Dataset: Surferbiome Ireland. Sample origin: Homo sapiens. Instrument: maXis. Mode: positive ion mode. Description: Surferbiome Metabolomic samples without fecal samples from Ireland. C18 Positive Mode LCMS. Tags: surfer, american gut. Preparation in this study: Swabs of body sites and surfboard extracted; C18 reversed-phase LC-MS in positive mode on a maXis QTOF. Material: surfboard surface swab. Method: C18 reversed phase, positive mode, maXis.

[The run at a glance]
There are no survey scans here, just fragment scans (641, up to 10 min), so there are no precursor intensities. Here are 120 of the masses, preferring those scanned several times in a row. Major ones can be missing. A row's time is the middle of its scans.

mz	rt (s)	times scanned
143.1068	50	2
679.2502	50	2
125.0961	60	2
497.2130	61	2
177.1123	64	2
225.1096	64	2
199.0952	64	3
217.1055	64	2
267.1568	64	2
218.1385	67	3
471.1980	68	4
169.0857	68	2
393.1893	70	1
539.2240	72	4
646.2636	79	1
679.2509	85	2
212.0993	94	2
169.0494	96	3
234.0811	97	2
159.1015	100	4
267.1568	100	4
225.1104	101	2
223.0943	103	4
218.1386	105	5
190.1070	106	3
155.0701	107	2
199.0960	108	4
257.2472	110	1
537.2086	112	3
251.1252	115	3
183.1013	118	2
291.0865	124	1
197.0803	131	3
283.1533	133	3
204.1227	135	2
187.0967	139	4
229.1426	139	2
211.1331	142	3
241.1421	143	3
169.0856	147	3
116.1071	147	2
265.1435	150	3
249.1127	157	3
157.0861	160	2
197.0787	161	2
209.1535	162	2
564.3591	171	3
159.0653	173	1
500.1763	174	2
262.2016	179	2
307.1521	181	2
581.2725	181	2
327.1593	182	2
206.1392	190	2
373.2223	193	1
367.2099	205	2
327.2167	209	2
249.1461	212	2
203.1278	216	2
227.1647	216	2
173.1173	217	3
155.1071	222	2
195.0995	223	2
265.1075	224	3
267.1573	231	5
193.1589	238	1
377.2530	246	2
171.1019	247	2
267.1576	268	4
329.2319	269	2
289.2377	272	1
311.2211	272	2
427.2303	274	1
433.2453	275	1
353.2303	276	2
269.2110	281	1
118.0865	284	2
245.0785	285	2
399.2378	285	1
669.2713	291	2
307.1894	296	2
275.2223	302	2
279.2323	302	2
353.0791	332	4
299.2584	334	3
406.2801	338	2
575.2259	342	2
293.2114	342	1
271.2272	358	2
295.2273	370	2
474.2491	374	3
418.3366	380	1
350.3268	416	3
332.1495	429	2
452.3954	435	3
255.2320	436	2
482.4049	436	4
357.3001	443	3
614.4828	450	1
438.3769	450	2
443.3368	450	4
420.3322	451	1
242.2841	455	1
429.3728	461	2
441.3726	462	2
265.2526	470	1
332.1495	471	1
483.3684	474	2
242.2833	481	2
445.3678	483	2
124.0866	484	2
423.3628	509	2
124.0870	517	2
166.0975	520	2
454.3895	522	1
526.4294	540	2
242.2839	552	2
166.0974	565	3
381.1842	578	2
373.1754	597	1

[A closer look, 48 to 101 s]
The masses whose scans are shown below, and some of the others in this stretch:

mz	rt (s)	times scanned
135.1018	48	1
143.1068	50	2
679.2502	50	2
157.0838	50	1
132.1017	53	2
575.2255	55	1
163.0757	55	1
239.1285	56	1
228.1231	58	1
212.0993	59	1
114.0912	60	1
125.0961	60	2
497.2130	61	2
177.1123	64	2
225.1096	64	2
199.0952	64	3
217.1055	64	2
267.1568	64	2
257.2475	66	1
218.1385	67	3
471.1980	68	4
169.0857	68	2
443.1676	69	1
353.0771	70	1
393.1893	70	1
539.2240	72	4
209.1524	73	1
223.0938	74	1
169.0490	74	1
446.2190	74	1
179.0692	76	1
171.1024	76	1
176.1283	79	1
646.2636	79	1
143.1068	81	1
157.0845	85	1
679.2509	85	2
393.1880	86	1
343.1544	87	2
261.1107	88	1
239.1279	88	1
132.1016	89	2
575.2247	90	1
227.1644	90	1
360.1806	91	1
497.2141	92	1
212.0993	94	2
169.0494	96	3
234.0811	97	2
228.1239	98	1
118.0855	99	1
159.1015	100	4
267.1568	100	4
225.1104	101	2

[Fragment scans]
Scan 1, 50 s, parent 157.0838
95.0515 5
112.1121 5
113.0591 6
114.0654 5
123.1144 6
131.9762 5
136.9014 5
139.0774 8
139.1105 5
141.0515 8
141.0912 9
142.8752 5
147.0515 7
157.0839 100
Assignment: Best ion formula, uncertain: C6H14NaO3+. A better scan would help confirm this.

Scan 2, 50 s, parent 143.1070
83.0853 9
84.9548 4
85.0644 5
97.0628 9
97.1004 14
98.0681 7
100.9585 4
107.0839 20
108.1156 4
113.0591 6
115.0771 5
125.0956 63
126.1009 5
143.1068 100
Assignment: Ion C8H15O2+, likely [M+H]+ of C8H14O2; structure open. Class: Lactones. A better scan would help confirm this.
Peak formulas, by exact mass: 143.1068 precursor | 125.0956 C8H13O+ (H2O lost) | 113.0591 C6H9O2+ (C2H6 lost) | 97.1004 C7H13+ (CH2O2 lost) | 85.0644 C5H9O+ (C3H6O lost) | 83.0853 C6H11+ (C2H4O2 lost)
Ranked candidates for C8H14O2 [M+H]+: CCCC1CCCC(=O)O1: 26% | gamma-Octanolactone, CCCCC1CCC(=O)O1: 7% | 6,7-dimethyloxepan-2-one, CC1CCCC(=O)OC1C: 5% | none of these: 62%

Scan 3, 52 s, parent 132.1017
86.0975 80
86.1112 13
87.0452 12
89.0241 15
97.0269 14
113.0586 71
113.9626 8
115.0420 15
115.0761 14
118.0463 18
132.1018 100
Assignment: Ion formula C6H14NO2+; adduct and structure open. A better scan would help confirm this.

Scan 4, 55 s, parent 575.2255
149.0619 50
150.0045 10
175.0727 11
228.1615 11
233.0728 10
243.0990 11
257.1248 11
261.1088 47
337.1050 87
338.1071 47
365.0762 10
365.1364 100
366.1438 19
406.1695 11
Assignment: Ion C31H36NaO9+, likely [M+Na]+ of C31H36O9; structure open. A better scan would help confirm this.
Peak formulas, by exact mass: 261.1088 C13H18NaO4+ | 243.0990 C13H16NaO3+ | 175.0727 C9H12NaO2+

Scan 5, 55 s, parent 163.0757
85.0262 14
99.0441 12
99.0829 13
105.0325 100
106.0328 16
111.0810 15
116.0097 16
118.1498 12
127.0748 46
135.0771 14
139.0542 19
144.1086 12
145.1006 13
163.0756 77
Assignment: Ion C10H11O2+, likely [M+H]+ of C10H10O2; structure open.

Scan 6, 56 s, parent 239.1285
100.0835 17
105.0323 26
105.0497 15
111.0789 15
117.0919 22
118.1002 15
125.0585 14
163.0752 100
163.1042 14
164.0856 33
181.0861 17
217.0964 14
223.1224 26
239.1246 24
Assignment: Best ion formula, uncertain: C13H19O4+. Much of the strong signal is not assigned to this ion.

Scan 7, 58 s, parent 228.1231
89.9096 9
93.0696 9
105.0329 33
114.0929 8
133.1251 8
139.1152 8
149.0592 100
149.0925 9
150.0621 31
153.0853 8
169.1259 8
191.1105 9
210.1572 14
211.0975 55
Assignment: Ion formula C11H18NO4+; adduct and structure open.
Peak formulas, by exact mass: 211.0975 C11H15O4+ (NH3 lost) | 149.0592 C9H9O2+ | 105.0329 C7H5O+ | 93.0696 C7H9+

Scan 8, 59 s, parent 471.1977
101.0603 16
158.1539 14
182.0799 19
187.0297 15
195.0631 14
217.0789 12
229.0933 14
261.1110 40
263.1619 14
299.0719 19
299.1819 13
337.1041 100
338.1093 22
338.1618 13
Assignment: Best ion formula, uncertain: C24H32NaO8+. A better scan would help confirm this.
Peak formulas, by exact mass: 337.1041 C18H18NaO5+ | 299.0719 C11H16NaO8+ | 263.1619 C14H24NaO3+ | 195.0631 C8H12NaO4+ | 101.0603 C5H9O2+

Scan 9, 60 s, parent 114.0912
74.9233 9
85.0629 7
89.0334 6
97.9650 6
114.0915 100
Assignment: Best ion formula, uncertain: C6H12NO+.

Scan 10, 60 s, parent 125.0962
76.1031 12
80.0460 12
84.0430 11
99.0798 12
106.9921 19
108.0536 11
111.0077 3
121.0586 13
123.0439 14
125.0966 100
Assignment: Best ion formula, uncertain: C8H13O+. A better scan would help confirm this.

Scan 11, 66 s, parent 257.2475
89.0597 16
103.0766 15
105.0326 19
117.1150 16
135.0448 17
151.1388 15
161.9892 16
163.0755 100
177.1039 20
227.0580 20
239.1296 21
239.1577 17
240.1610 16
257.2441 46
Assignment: Best ion formula, uncertain: C16H33O2+. Much of the strong signal is not assigned to this ion.

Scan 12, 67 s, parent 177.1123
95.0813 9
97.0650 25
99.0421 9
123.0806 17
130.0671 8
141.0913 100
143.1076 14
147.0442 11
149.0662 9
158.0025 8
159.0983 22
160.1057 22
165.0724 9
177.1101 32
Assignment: Ion C8H17O4+, likely [M+H]+ of C8H16O4; structure open.
Peak formulas, by exact mass: 177.1101 precursor | 141.0913 C8H13O2+ (2 H2O lost) | 123.0806 C8H11O+ (3 H2O lost) | 97.0650 C6H9O+

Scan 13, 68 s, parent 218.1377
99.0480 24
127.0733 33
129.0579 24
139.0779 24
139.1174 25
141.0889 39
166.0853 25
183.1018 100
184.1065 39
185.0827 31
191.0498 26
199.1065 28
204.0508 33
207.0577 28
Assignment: Best ion formula, uncertain: C10H20NO4+. A better scan would help confirm this. Much of the strong signal is not assigned to this ion.

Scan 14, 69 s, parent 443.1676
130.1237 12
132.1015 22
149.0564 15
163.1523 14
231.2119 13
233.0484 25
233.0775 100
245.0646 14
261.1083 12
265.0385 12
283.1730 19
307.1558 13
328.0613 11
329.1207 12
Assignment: Best ion formula, uncertain: C22H28NaO8+. A better scan would help confirm this.
Peak formulas, by exact mass: 329.1207 C13H22NaO8+ | 307.1558 C17H23O5+ | 261.1083 C13H18NaO4+ | 233.0775 C11H14NaO4+ | 149.0564 C7H10NaO2+

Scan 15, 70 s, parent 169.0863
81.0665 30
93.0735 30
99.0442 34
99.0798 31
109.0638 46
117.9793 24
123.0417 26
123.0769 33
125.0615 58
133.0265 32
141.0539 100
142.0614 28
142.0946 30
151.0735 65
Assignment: Ion C9H13O3+, likely [M+H]+ of C9H12O3; structure open.

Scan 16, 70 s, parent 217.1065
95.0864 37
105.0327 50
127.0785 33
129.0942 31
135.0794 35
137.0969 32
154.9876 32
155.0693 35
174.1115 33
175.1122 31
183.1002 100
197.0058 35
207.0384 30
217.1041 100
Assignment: By mass alone: 137.0969 C9H13O+, 95.0864 C7H11+. No formula scored well. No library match.

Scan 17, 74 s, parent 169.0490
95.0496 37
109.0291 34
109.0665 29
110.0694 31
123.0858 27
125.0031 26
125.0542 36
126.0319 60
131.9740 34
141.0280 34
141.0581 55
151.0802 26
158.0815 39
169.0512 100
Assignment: By mass alone: 109.0291 C6H5O2+, 95.0496 C6H7O+. No formula scored well. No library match.

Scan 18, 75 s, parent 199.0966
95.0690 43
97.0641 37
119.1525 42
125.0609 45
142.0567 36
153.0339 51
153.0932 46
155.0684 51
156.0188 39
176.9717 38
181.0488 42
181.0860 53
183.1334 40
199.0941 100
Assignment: Elutes with scan 12, and together they fit one molecule, C8H16O4, as [M+H]+ there and [M+Na]+ here. Without that clue: Precursor loses H2O to 181.0860. No formula scored well. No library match.

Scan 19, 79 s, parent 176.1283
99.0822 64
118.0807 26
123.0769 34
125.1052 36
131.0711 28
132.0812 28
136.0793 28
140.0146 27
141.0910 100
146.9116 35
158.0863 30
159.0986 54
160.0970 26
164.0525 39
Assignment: Ion formula C8H18NO3+; adduct and structure open. Much of the strong signal is not assigned to this ion.

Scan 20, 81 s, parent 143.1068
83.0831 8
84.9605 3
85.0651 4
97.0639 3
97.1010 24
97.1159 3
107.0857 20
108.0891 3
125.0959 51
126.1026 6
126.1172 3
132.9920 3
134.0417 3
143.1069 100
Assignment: Ion C8H15O2+, likely [M+H]+ of C8H14O2; structure open. A better scan would help confirm this.
Peak formulas, by exact mass: 143.1069 precursor | 125.0959 C8H13O+ (H2O lost) | 107.0857 C8H11+ (2 H2O lost) | 97.1010 C7H13+ (CH2O2 lost) | 97.0639 C6H9O+ (C2H6O lost) | 85.0651 C5H9O+ (C3H6O lost)
Ranked candidates for C8H14O2 [M+H]+: gamma-Octanolactone, CCCCC1CCC(=O)O1: 9% | 3,6-Octanedione, CCC(=O)CCC(=O)CC: 4% | 6-methylheptane-2,5-dione, CC(=O)CCC(=O)C(C)C: 3% | 3-methylheptane-2,6-dione, CC(=O)CCC(C)C(C)=O: 3% | 2,5-Octanedione, CCCC(=O)CCC(C)=O: 3% | none of these: 78%

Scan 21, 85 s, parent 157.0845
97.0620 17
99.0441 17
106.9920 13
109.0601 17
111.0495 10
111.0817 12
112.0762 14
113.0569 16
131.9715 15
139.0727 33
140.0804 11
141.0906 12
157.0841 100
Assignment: Best ion formula, uncertain: C6H14NaO3+. A better scan would help confirm this.

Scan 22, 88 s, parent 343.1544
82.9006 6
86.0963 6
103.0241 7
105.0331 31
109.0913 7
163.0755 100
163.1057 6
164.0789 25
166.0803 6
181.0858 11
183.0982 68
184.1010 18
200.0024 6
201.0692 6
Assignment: [M+H]+ of C20H22O5; a weak lead is Di(propylene glycol) dibenzoate, CC(COCC(C)OC(=O)c1ccccc1)OC(=O)c1ccccc1 or something close to it.
Peak formulas, by exact mass: 181.0858 C10H13O3+ | 163.0755 C10H11O2+ | 105.0331 C7H5O+
Ranked candidates for C20H22O5 [M+H]+: Di(propylene glycol) dibenzoate, CC(COCC(C)OC(=O)c1ccccc1)OC(=O)c1ccccc1: 29% | 2-(2-benzoyloxypropoxy)propyl benzoate, CC(COC(=O)c1ccccc1)OCC(C)OC(=O)c1ccccc1: 20% | 3-(3-benzoyloxypropoxy)propyl benzoate, O=C(OCCCOCCCOC(=O)c1ccccc1)c1ccccc1: 10% | 3-(2-benzoyloxypropoxy)propyl benzoate, CC(COCCCOC(=O)c1ccccc1)OC(=O)c1ccccc1: 4% | none of these: 37%

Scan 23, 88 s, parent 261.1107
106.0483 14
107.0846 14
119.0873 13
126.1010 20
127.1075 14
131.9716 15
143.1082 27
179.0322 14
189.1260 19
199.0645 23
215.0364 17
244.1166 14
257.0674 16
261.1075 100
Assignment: No formula scored well. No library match.

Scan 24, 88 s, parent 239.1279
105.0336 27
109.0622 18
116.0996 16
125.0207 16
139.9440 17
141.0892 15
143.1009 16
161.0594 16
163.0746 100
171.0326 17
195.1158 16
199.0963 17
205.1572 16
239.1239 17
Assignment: Ion C13H19O4+, likely [M+H]+ of C13H18O4; structure open. Much of the strong signal is not assigned to this ion.

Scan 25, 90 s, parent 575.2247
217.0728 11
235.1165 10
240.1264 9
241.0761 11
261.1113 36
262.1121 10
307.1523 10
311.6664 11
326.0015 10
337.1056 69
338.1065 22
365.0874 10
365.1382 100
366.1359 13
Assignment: Ion C31H36NaO9+, likely [M+Na]+ of C31H36O9; structure open. A better scan would help confirm this.
Peak formulas, by exact mass: 365.0874 C17H17O9+ | 235.1165 C10H19O6+

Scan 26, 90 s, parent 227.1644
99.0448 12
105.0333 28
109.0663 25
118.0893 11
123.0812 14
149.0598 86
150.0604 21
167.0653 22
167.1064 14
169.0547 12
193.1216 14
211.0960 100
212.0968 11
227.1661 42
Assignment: Best ion formula, uncertain: C13H23O3+. Much of the strong signal is not assigned to this ion.

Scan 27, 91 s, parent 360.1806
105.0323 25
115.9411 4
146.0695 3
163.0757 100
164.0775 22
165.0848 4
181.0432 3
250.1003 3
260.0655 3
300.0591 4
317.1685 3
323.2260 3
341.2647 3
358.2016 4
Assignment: Ion formula C20H26NO5+; adduct and structure open. A better scan would help confirm this.
Peak formulas, by exact mass: 163.0757 C10H11O2+

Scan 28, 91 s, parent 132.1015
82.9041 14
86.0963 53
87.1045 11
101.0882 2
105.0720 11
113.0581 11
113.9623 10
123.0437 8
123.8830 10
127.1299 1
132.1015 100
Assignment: Ion C6H14NO2+, likely [M+H]+ of C6H13NO2; structure open. Class: Carboxylic acids and derivatives.
Peak formulas, by exact mass: 132.1015 precursor | 86.0963 C5H12N+ (CH2O2 lost)
Ranked candidates for C6H13NO2 [M+H]+: Isoleucine, CCC(C)C(N)C(=O)O: 13% | Leucine, CC(C)CC(N)C(=O)O: 4% | none of these: 83%

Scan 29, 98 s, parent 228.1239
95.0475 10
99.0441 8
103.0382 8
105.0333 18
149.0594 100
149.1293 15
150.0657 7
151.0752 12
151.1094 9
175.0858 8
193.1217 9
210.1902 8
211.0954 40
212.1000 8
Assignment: Ion formula C11H18NO4+; adduct and structure open.
Peak formulas, by exact mass: 211.0954 C11H15O4+ (NH3 lost) | 151.0752 C9H11O2+ (C2H7NO2 lost) | 149.0594 C9H9O2+ | 105.0333 C7H5O+ | 103.0382 C4H7O3+ | 99.0441 C5H7O2+

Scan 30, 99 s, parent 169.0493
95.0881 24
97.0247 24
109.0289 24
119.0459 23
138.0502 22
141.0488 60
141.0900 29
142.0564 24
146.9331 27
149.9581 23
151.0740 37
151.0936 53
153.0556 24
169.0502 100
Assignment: Best ion formula, uncertain: C8H9O4+. A better scan would help confirm this. Much of the strong signal is not assigned to this ion.

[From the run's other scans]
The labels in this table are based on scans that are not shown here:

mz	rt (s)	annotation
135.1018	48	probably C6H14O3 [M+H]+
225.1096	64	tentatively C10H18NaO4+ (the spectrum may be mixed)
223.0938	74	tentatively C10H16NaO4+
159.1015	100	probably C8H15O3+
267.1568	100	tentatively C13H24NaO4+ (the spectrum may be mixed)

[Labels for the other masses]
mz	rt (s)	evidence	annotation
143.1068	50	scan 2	probably C8H14O2 [M+H]+
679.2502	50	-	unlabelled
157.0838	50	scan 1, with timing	probably [M+Na]+ of the molecule that gives 135.1018 (C6H14O3)
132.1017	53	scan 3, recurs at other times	probably C6H14NO2+ (perhaps background, or a peak's tail)
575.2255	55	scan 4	probably C31H36O9 [M+Na]+
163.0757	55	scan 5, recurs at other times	probably C10H10O2 [M+H]+ (perhaps background, or a peak's tail)
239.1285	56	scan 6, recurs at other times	tentatively C13H19O4+ (the spectrum may be mixed) (perhaps background, or a peak's tail)
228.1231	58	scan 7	C11H18NO4+
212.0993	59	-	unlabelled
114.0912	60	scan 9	tentatively C6H12NO+
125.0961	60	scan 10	tentatively C8H13O+
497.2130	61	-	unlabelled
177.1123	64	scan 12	probably C8H16O4 [M+H]+
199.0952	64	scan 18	unlabelled
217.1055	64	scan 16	unlabelled
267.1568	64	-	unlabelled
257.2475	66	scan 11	tentatively C16H33O2+ (the spectrum may be mixed)
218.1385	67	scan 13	tentatively C10H20NO4+ (the spectrum may be mixed)
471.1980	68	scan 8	tentatively C24H32NaO8+
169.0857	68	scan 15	probably C9H12O3 [M+H]+
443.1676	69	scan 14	tentatively C22H28NaO8+
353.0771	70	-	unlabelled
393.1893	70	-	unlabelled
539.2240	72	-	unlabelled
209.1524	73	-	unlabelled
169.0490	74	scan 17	unlabelled
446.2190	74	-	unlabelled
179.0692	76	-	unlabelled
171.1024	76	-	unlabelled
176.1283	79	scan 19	probably C8H18NO3+ (the spectrum may be mixed)
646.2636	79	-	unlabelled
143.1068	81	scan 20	probably C8H14O2 [M+H]+
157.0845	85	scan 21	tentatively C6H14NaO3+
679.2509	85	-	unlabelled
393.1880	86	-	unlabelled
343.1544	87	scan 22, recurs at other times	tentatively Di(propylene glycol) dibenzoate or an isomer, C20H22O5 [M+H]+, usually a lab contaminant (perhaps background, or a peak's tail)
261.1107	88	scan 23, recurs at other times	unlabelled (perhaps background, or a peak's tail)
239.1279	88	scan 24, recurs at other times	probably C13H18O4 [M+H]+ (the spectrum may be mixed) (perhaps background, or a peak's tail)
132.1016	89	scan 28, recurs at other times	probably C6H13NO2 [M+H]+ (perhaps background, or a peak's tail)
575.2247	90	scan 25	probably C31H36O9 [M+Na]+
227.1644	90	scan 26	tentatively C13H23O3+ (the spectrum may be mixed)
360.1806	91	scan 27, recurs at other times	probably C20H26NO5+ (perhaps background, or a peak's tail)
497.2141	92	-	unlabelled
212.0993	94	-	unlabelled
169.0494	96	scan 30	tentatively C8H9O4+ (the spectrum may be mixed)
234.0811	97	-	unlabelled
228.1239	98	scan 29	C11H18NO4+
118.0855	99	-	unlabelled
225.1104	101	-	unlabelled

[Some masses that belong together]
- At 48 s, 2 masses probably come from one molecule, C6H14O3: 135.1018 [M+H]+ and 157.0838 [M+Na]+.